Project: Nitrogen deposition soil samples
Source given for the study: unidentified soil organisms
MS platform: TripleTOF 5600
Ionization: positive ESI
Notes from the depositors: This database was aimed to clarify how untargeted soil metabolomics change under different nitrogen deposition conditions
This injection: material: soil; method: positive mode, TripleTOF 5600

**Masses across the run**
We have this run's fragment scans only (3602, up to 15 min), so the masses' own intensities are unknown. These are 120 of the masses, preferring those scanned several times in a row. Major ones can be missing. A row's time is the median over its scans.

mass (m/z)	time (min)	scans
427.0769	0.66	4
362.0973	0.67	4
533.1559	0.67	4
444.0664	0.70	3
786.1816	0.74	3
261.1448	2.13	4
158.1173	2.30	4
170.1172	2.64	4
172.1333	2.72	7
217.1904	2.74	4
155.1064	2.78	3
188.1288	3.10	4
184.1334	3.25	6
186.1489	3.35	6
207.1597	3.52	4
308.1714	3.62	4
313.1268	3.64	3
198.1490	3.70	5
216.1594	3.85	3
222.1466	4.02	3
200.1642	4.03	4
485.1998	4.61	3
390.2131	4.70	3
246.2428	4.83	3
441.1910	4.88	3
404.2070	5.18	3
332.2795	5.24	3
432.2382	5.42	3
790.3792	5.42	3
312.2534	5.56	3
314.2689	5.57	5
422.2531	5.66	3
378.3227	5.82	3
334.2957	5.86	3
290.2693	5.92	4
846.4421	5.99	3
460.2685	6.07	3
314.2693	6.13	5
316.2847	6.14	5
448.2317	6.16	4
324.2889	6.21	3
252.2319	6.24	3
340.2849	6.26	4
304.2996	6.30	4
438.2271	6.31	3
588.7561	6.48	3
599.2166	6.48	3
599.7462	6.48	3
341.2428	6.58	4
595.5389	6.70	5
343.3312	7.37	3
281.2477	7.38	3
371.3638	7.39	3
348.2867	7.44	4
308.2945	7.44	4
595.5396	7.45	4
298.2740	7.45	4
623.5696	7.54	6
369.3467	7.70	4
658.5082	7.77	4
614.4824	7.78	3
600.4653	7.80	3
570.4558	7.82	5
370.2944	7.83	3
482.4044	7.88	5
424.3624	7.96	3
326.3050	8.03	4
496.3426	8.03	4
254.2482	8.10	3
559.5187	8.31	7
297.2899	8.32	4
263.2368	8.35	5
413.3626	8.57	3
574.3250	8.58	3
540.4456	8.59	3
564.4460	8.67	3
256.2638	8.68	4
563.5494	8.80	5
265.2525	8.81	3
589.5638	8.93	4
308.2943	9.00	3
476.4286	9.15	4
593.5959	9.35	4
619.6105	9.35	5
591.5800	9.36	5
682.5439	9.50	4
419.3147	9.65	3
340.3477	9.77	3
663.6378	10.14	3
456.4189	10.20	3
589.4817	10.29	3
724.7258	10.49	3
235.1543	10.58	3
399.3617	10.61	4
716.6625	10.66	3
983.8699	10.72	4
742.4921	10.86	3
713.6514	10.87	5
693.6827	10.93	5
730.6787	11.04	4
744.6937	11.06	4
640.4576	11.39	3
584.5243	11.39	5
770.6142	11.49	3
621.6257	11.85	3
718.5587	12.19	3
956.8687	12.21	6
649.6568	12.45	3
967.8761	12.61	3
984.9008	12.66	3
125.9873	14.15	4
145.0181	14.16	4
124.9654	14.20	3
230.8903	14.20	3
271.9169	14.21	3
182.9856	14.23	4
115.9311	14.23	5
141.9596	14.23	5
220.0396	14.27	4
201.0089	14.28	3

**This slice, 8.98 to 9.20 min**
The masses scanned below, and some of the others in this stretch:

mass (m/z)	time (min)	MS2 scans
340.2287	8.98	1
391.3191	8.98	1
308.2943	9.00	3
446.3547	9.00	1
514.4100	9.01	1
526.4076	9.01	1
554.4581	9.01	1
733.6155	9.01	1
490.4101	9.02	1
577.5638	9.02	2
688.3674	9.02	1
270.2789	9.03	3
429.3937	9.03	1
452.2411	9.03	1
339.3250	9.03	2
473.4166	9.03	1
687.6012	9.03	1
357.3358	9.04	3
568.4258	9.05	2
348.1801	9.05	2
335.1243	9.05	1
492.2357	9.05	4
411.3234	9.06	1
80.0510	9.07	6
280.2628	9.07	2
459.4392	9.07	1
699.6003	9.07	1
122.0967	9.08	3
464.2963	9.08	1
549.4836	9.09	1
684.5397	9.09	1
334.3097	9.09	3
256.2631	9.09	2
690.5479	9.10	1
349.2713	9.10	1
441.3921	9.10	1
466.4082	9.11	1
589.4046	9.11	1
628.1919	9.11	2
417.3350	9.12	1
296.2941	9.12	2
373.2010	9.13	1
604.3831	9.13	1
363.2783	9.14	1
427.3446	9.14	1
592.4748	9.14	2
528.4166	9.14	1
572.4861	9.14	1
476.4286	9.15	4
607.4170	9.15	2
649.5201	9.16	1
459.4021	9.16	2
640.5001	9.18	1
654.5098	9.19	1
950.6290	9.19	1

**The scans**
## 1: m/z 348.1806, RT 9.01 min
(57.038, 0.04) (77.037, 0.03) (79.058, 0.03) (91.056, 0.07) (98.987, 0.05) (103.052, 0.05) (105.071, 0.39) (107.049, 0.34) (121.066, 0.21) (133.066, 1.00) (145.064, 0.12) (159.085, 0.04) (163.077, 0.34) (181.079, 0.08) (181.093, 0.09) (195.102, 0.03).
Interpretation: Ion C19H26NO5+, likely [M+NH4]+ of C19H22O5; structure open.
Structure candidates for C19H22O5 [M+NH4]+, most likely first: OCC(O)COc1ccc(Cc2ccc(OCC3CO3)cc2)cc1 0.13 | OCC(O)COc1ccccc1Cc1ccccc1OCC1CO1 0.06 | OCC(O)COc1ccccc1Cc1ccc(OCC2CO2)cc1 0.05 | not listed 0.76
Peaks: 163.077 C10H11O2+ | 145.064 C10H9O+ | 133.066 C9H9O+ | 121.066 C8H9O+ | 107.049 C7H7O+ | 105.071 C8H9+ | 91.056 C7H7+

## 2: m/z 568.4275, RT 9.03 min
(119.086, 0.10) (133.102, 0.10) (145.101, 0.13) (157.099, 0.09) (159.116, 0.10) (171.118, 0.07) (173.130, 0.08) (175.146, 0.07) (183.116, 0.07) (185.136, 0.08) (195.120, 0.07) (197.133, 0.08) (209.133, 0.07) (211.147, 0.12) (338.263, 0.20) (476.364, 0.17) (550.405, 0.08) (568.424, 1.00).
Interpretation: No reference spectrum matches. No formula scored well. By mass alone: 133.102 C10H13+, 119.086 C9H11+.

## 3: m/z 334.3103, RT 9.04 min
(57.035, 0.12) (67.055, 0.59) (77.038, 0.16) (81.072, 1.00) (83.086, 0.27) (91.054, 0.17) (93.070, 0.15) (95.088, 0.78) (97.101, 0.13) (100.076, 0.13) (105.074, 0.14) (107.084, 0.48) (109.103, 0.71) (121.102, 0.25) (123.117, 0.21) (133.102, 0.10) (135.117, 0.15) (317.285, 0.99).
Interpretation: The ion is C22H40NO+.
Peaks: 317.285 C22H37O+ (NH3 lost) | 135.117 C10H15+ | 133.102 C10H13+ | 123.117 C9H15+ | 121.102 C9H13+ | 107.084 C8H11+ | 100.076 C5H10NO+ | 97.101 C7H13+ | 93.070 C7H9+ | 91.054 C7H7+ | 83.086 C6H11+ | 77.038 C6H5+ | 67.055 C5H7+

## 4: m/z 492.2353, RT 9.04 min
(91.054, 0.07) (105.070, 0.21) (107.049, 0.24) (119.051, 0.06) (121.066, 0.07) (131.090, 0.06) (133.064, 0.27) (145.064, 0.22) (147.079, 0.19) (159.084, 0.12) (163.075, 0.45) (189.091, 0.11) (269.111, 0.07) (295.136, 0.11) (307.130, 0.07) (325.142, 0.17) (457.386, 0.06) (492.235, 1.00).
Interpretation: The ion is C29H34NO6+.
Peaks: 492.235 precursor | 325.142 C20H21O4+ | 189.091 C12H13O2+ | 163.075 C10H11O2+ | 145.064 C10H9O+ | 133.064 C9H9O+ | 121.066 C8H9O+ | 107.049 C7H7O+ | 105.070 C8H9+ | 91.054 C7H7+

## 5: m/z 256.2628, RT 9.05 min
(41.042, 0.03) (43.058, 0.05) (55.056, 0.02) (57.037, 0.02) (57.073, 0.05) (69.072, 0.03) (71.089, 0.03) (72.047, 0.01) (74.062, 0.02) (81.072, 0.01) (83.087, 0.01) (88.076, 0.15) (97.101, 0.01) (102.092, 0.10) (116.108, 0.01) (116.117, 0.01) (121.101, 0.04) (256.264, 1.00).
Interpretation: Ion C16H34NO+, likely [M+H]+ of C16H33NO; structure open. A better scan would help confirm this.
Structure candidates for C16H33NO [M+H]+, most likely first: Palmitamide, CCCCCCCCCCCCCCCC(N)=O 0.31 | 2-[[(Z)-dodec-6-enyl]-ethylamino]ethanol, CCCCCC=CCCCCCN(CC)CCO 0.03 | not listed 0.66
Peaks: 256.264 precursor | 121.101 C9H13+ | 116.108 C6H14NO+ | 102.092 C5H12NO+ | 97.101 C7H13+ | 88.076 C4H10NO+ | 83.087 C6H11+

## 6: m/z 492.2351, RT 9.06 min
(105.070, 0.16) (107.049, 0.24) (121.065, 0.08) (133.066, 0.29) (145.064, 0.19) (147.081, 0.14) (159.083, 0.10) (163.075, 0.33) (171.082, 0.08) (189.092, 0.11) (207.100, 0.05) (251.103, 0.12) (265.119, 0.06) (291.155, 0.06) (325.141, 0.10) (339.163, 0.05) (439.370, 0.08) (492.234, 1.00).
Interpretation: Ion C29H34NO6+, likely [M+NH4]+ of C29H30O6; structure open.
Structure candidates for C29H30O6 [M+NH4]+, most likely first: c1ccc(OCC2CO2)c(Cc2cccc(Cc3ccccc3OCC3CO3)c2OCC2CO2)c1 0.09 | CC(c1ccc(OCC2CO2)cc1)(c1ccc(OCC2CO2)cc1)c1ccc(OCC2CO2)cc1 0.06 | c1cc(OCC2CO2)ccc1Cc1ccc(Cc2ccc(OCC3CO3)cc2)c(OCC2CO2)c1 0.04 | not listed 0.81
Peaks: 492.234 precursor | 325.141 C20H21O4+ | 207.100 C12H15O3+ | 189.092 C12H13O2+ | 171.082 C12H11O+ | 163.075 C10H11O2+ | 147.081 C10H11O+ | 145.064 C10H9O+ | 133.066 C9H9O+ | 121.065 C8H9O+ | 107.049 C7H7O+ | 105.070 C8H9+

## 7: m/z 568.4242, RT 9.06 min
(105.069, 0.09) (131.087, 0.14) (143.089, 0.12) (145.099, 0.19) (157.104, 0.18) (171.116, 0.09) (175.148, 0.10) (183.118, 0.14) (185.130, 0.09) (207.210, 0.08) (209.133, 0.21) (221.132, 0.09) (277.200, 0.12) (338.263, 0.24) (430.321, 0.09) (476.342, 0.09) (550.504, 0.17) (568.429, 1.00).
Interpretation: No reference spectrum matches. No formula scored well.

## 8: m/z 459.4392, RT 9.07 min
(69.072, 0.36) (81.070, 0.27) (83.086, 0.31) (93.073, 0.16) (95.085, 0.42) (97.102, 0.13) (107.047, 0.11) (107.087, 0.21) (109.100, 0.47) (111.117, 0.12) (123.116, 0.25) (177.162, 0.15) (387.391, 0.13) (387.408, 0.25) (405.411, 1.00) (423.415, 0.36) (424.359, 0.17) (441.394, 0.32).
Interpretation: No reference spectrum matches. Formula candidates: C28H59O4+ 0.79. If right, neutral C28H58O4, [M+H]+. If C28H59O4+: fragment formulas: 405.411 C28H53O+, 123.116 C9H15+, 111.117 C8H15+, 109.100 C8H13+, 97.102 C7H13+, 95.085 C7H11+, 83.086 C6H11+, 81.070 C6H9+. Mass differences fit 3 H2O to 405.411.

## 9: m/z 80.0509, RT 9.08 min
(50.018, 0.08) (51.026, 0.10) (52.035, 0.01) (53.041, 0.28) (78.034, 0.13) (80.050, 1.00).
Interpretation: The ion is C5H6N+.

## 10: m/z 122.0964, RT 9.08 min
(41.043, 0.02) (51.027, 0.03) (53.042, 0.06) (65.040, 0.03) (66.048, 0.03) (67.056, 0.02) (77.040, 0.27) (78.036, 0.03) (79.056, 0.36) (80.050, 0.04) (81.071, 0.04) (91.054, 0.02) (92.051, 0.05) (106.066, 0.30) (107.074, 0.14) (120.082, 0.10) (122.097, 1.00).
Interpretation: Ion C8H12N+, likely [M+H]+ of C8H11N; structure open. Class: Pyridines and derivatives.
Structure candidates for C8H11N [M+H]+, most likely first: 2,4,6-Trimethylpyridine, Cc1cc(C)nc(C)c1 0.15 | 2,3,6-trimethylpyridine, Cc1ccc(C)c(C)n1 0.06 | 2,3,5-Trimethylpyridine, Cc1cnc(C)c(C)c1 0.04 | not listed 0.75
Peaks: 122.097 precursor | 106.066 C7H8N+ (CH4 lost) | 92.051 C6H6N+ (C2H6 lost) | 91.054 C7H7+ (CH5N lost) | 81.071 C6H9+ (C2H3N lost) | 80.050 C5H6N+ (C3H6 lost) | 77.040 C6H5+ (C2H7N lost) | 65.040 C5H5+ (C3H7N lost)

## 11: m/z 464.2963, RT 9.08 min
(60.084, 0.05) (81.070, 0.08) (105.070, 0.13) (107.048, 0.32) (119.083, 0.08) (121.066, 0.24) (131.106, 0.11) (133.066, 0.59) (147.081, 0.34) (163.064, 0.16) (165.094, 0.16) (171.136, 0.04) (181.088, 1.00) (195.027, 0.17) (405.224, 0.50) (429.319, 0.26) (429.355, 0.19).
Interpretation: The ion is C26H42NO6+.
Peaks: 405.224 C23H33O6+ (C3H9N lost) | 181.088 C10H13O3+ | 147.081 C10H11O+ | 133.066 C9H9O+ | 131.106 C7H15O2+ | 121.066 C8H9O+ | 107.048 C7H7O+ | 105.070 C8H9+ | 81.070 C6H9+

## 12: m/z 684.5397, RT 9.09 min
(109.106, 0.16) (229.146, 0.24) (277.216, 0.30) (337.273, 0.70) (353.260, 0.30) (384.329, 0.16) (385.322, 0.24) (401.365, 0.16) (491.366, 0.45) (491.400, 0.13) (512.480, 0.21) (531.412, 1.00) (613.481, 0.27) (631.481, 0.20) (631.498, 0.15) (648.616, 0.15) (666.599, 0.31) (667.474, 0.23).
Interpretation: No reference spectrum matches. No formula scored well.

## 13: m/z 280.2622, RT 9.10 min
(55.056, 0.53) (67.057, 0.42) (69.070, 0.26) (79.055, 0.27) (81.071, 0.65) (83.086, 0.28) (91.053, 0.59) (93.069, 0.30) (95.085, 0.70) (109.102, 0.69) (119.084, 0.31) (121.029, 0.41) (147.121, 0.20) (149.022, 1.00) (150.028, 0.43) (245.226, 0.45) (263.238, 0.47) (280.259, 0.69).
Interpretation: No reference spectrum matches. No formula scored well. Mass differences fit NH3 to 263.238, H2O + NH3 to 245.226. By mass alone: 109.102 C8H13+, 83.086 C6H11+, 81.071 C6H9+, 79.055 C6H7+, 69.070 C5H9+.

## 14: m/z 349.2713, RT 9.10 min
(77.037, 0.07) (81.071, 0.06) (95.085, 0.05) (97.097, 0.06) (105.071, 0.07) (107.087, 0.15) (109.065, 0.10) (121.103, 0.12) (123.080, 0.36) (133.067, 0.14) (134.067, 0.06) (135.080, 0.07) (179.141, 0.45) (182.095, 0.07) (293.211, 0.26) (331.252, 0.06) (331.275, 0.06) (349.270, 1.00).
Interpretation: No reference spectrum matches. No formula scored well. Mass differences fit C4H8 to 293.211. By mass alone: 121.103 C9H13+, 105.071 C8H9+, 81.071 C6H9+.

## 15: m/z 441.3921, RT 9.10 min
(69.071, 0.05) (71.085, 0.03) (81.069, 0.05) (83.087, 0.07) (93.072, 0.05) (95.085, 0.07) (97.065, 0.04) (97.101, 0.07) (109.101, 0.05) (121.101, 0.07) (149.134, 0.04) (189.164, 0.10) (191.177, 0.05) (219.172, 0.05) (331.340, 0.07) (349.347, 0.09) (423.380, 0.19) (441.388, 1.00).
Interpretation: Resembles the [M+H]+ spectrum of MG 18:1 (m/z 357.2999); the precursor differs by +C6H12. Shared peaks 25, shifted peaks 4. Formula C27H52O4, [M+H]+. The link is tentative.
Peaks: 423.380 C27H51O3+ (H2O lost) | 349.347 C24H45O+ (C3H8O3 lost) | 149.134 C11H17+ | 121.101 C9H13+ | 109.101 C8H13+ | 97.101 C7H13+ | 97.065 C6H9O+ | 95.085 C7H11+ | 83.087 C6H11+ | 81.069 C6H9+ | 71.085 C5H11+ | 69.071 C5H9+

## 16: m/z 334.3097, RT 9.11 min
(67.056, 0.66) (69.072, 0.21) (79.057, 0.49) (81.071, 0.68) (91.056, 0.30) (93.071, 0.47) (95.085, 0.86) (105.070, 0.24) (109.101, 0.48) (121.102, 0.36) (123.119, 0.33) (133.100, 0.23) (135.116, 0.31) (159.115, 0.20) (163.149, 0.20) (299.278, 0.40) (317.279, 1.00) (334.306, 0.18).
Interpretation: The ion is C22H40NO+.
Peaks: 163.149 C12H19+ | 135.116 C10H15+ | 133.100 C10H13+ | 121.102 C9H13+ | 109.101 C8H13+ | 105.070 C8H9+ | 95.085 C7H11+ | 93.071 C7H9+ | 91.056 C7H7+ | 81.071 C6H9+

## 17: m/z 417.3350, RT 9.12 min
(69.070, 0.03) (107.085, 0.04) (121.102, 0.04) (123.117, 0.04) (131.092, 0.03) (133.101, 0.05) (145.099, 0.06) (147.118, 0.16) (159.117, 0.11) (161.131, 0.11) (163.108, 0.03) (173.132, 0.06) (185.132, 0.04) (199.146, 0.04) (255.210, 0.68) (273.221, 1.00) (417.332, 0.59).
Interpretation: Tigogenin, C27H44O3, [M+H]+, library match (level 2). SMILES CC1CCC2(OC1)OC1CC3C4CCC5CC(O)CCC5(C)C4CCC3(C)C1C2C.
Peaks: 417.332 precursor | 273.221 C19H29O+ | 255.210 C19H27+ | 173.132 C13H17+ | 159.117 C12H15+ | 147.118 C11H15+ | 133.101 C10H13+ | 121.102 C9H13+ | 69.070 C5H9+

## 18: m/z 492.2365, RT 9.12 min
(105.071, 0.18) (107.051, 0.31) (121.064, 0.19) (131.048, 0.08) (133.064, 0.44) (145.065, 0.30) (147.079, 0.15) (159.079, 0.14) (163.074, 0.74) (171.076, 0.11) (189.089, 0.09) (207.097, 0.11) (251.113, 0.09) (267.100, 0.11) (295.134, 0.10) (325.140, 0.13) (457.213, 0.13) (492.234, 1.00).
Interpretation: Ion C29H34NO6+, likely [M+NH4]+ of C29H30O6; structure open.
Structure candidates for C29H30O6 [M+NH4]+, most likely first: c1ccc(OCC2CO2)c(Cc2cccc(Cc3ccccc3OCC3CO3)c2OCC2CO2)c1 0.09 | CC(c1ccc(OCC2CO2)cc1)(c1ccc(OCC2CO2)cc1)c1ccc(OCC2CO2)cc1 0.06 | c1cc(OCC2CO2)ccc1Cc1ccc(Cc2ccc(OCC3CO3)cc2)c(OCC2CO2)c1 0.04 | not listed 0.81
Peaks: 492.234 precursor | 295.134 C19H19O3+ | 267.100 C17H15O3+ | 163.074 C10H11O2+ | 159.079 C11H11O+ | 147.079 C10H11O+ | 145.065 C10H9O+ | 133.064 C9H9O+ | 131.048 C9H7O+ | 121.064 C8H9O+ | 105.071 C8H9+

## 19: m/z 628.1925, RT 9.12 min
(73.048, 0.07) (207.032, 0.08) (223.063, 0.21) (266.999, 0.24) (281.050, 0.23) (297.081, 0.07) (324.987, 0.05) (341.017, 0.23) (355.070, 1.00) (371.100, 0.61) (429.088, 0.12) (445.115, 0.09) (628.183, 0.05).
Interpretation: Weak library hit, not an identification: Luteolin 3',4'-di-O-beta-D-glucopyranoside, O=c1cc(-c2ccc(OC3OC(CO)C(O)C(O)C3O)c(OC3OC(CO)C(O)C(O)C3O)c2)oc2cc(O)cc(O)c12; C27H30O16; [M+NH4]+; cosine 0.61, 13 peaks. No formula scored well.

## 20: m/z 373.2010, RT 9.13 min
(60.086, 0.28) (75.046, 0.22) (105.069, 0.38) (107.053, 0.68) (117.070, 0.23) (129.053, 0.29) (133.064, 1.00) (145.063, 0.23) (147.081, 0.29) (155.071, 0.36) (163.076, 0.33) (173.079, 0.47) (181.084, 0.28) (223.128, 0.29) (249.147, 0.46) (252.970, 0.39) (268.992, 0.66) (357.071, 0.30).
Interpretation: Best ion formula, uncertain: C22H29O5+.

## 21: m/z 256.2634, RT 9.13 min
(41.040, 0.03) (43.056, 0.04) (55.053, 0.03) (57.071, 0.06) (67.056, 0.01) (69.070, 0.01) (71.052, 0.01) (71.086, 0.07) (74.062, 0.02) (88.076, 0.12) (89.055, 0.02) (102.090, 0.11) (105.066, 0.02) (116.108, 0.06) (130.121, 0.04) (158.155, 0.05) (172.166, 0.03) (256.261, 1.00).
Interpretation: [M+H]+ of C16H33NO; probably Palmitamide, CCCCCCCCCCCCCCCC(N)=O or a near isomer. Class: Fatty Acyls.
Peaks: 256.261 precursor | 158.155 C9H20NO+ (C7H14 lost) | 116.108 C6H14NO+ | 102.090 C5H12NO+ | 88.076 C4H10NO+ | 71.086 C5H11+ | 69.070 C5H9+ | 67.056 C5H7+ | 57.071 C4H9+ | 41.040 C3H5+

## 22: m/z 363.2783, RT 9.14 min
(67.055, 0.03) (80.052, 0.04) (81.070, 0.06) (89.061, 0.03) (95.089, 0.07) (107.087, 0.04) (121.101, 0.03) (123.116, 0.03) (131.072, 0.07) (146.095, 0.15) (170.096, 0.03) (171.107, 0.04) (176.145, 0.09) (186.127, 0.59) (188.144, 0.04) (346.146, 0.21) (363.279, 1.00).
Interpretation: Ion C25H35N2+, likely [M+H]+ of C25H34N2; structure open.
Structure candidates for C25H34N2 [M+H]+, most likely first: Bis(2,6-diisopropylphenyl)carbodiimide, CC(C)c1cccc(C(C)C)c1N=C=Nc1c(C(C)C)cccc1C(C)C 0.19 | not listed 0.81
Peaks: 363.279 precursor | 188.144 C13H18N+ | 186.127 C13H16N+ | 170.096 C12H12N+ | 146.095 C10H12N+ | 123.116 C9H15+ | 121.101 C9H13+ | 107.087 C8H11+ | 81.070 C6H9+ | 67.055 C5H7+

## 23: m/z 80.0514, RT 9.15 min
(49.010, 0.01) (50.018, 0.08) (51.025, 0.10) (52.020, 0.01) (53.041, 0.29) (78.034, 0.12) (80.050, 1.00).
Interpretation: The ion is C5H6N+.

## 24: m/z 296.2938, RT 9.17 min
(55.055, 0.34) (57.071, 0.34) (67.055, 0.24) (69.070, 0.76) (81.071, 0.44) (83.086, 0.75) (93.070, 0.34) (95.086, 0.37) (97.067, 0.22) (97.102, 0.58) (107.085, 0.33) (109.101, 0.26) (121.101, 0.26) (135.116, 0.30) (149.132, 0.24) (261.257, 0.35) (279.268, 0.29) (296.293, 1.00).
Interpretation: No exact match. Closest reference: FA 18:1 amide ([M+H]+ 282.2791), shifted by +14.0157 (+CH2). 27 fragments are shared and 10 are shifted. Ion C19H38NO+, neutral C19H37NO. Suggests one more CH2 (methylated form or homolog). Treat the relationship as a lead only.
Peaks: 296.293 precursor | 279.268 C19H35O+ (NH3 lost) | 261.257 C19H33+ (H2O + NH3 lost) | 149.132 C11H17+ | 135.116 C10H15+ | 121.101 C9H13+ | 109.101 C8H13+ | 107.085 C8H11+ | 97.102 C7H13+ | 95.086 C7H11+ | 93.070 C7H9+ | 83.086 C6H11+ | 81.071 C6H9+ | 69.070 C5H9+ | 67.055 C5H7+ | 57.071 C4H9+ | 55.055 C4H7+

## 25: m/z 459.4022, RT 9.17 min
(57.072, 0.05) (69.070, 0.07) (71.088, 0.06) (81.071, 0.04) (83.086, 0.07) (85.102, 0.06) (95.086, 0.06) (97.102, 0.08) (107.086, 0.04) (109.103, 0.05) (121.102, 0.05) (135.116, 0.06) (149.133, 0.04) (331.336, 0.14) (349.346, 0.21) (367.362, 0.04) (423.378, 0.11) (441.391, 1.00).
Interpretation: Probably MG 24:0;O, C27H54O5, as [M+H]+.
Peaks: 441.391 C27H53O4+ (H2O lost) | 349.346 C24H45O+ | 331.336 C24H43+ | 135.116 C10H15+ | 121.102 C9H13+ | 109.103 C8H13+ | 107.086 C8H11+ | 97.102 C7H13+ | 95.086 C7H11+ | 85.102 C6H13+ | 83.086 C6H11+ | 69.070 C5H9+

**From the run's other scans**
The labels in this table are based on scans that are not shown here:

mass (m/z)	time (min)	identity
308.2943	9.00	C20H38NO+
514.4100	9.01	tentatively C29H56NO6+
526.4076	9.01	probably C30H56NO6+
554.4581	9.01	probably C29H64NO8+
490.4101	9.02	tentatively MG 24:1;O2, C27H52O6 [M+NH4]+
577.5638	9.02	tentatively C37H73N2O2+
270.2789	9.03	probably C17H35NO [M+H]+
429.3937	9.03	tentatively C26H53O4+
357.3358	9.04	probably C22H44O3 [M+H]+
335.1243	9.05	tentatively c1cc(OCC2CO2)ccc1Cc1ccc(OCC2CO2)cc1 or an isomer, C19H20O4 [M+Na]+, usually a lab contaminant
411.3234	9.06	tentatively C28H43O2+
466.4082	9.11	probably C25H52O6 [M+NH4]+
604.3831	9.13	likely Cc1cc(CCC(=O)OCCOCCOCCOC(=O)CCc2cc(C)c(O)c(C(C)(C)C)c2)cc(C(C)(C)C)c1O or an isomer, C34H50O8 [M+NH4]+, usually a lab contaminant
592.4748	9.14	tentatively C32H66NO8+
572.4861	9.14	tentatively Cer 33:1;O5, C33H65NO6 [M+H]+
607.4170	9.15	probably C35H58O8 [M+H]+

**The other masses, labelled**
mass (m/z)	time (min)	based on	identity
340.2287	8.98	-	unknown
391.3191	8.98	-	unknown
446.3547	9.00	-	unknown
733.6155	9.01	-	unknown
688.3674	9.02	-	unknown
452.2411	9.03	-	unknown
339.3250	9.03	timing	probably [M+H-H2O]+ of the molecule that gives 357.3358 (C22H44O3)
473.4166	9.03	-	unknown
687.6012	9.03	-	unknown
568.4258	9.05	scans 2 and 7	unknown
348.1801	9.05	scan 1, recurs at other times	probably C19H22O5 [M+NH4]+ (perhaps background, or a peak's tail)
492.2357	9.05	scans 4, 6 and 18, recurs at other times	probably C29H30O6 [M+NH4]+ (perhaps background, or a peak's tail)
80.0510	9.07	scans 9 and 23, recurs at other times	probably C5H6N+ (perhaps background, or a peak's tail)
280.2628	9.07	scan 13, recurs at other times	unknown (perhaps background, or a peak's tail)
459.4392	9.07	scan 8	unknown
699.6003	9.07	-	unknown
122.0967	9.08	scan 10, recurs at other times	probably C8H11N [M+H]+ (perhaps background, or a peak's tail)
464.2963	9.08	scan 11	C26H42NO6+
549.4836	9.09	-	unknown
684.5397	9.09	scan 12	unknown
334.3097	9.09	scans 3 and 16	C22H40NO+
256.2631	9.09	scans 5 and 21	likely Palmitamide or an isomer, C16H33NO [M+H]+, usually a lab contaminant
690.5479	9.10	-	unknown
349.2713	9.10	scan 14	unknown
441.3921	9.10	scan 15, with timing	probably [M+H-H2O]+ of the molecule that gives 459.4021 (likely MG 24:0;O)
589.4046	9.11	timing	probably [M+H-H2O]+ of the molecule that gives 607.4170 (C35H58O8)
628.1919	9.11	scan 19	unknown
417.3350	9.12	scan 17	putatively Tigogenin, C27H44O3 [M+H]+
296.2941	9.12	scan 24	probably C19H37NO [M+H]+
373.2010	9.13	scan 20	tentatively C22H29O5+
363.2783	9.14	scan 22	probably C25H34N2 [M+H]+
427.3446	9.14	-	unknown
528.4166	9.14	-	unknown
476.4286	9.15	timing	probably [M+NH4]+ of the molecule that gives 459.4021 (likely MG 24:0;O)
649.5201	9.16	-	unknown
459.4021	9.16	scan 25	likely MG 24:0;O, C27H54O5 [M+H]+
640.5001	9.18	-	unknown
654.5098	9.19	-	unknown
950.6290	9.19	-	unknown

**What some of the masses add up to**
- At 9.04 min, 2 masses probably come from one molecule, C22H44O3: 357.3358 [M+H]+ and 339.3250 [M+H-H2O]+.
- At 9.15 min, 2 masses probably come from one molecule, C35H58O8: 607.4170 [M+H]+ and 589.4046 [M+H-H2O]+.
- At 9.16 min, 3 masses probably come from one molecule, likely MG 24:0;O (C27H54O5): 459.4021 [M+H]+, 476.4286 [M+NH4]+ and 441.3921 [M+H-H2O]+.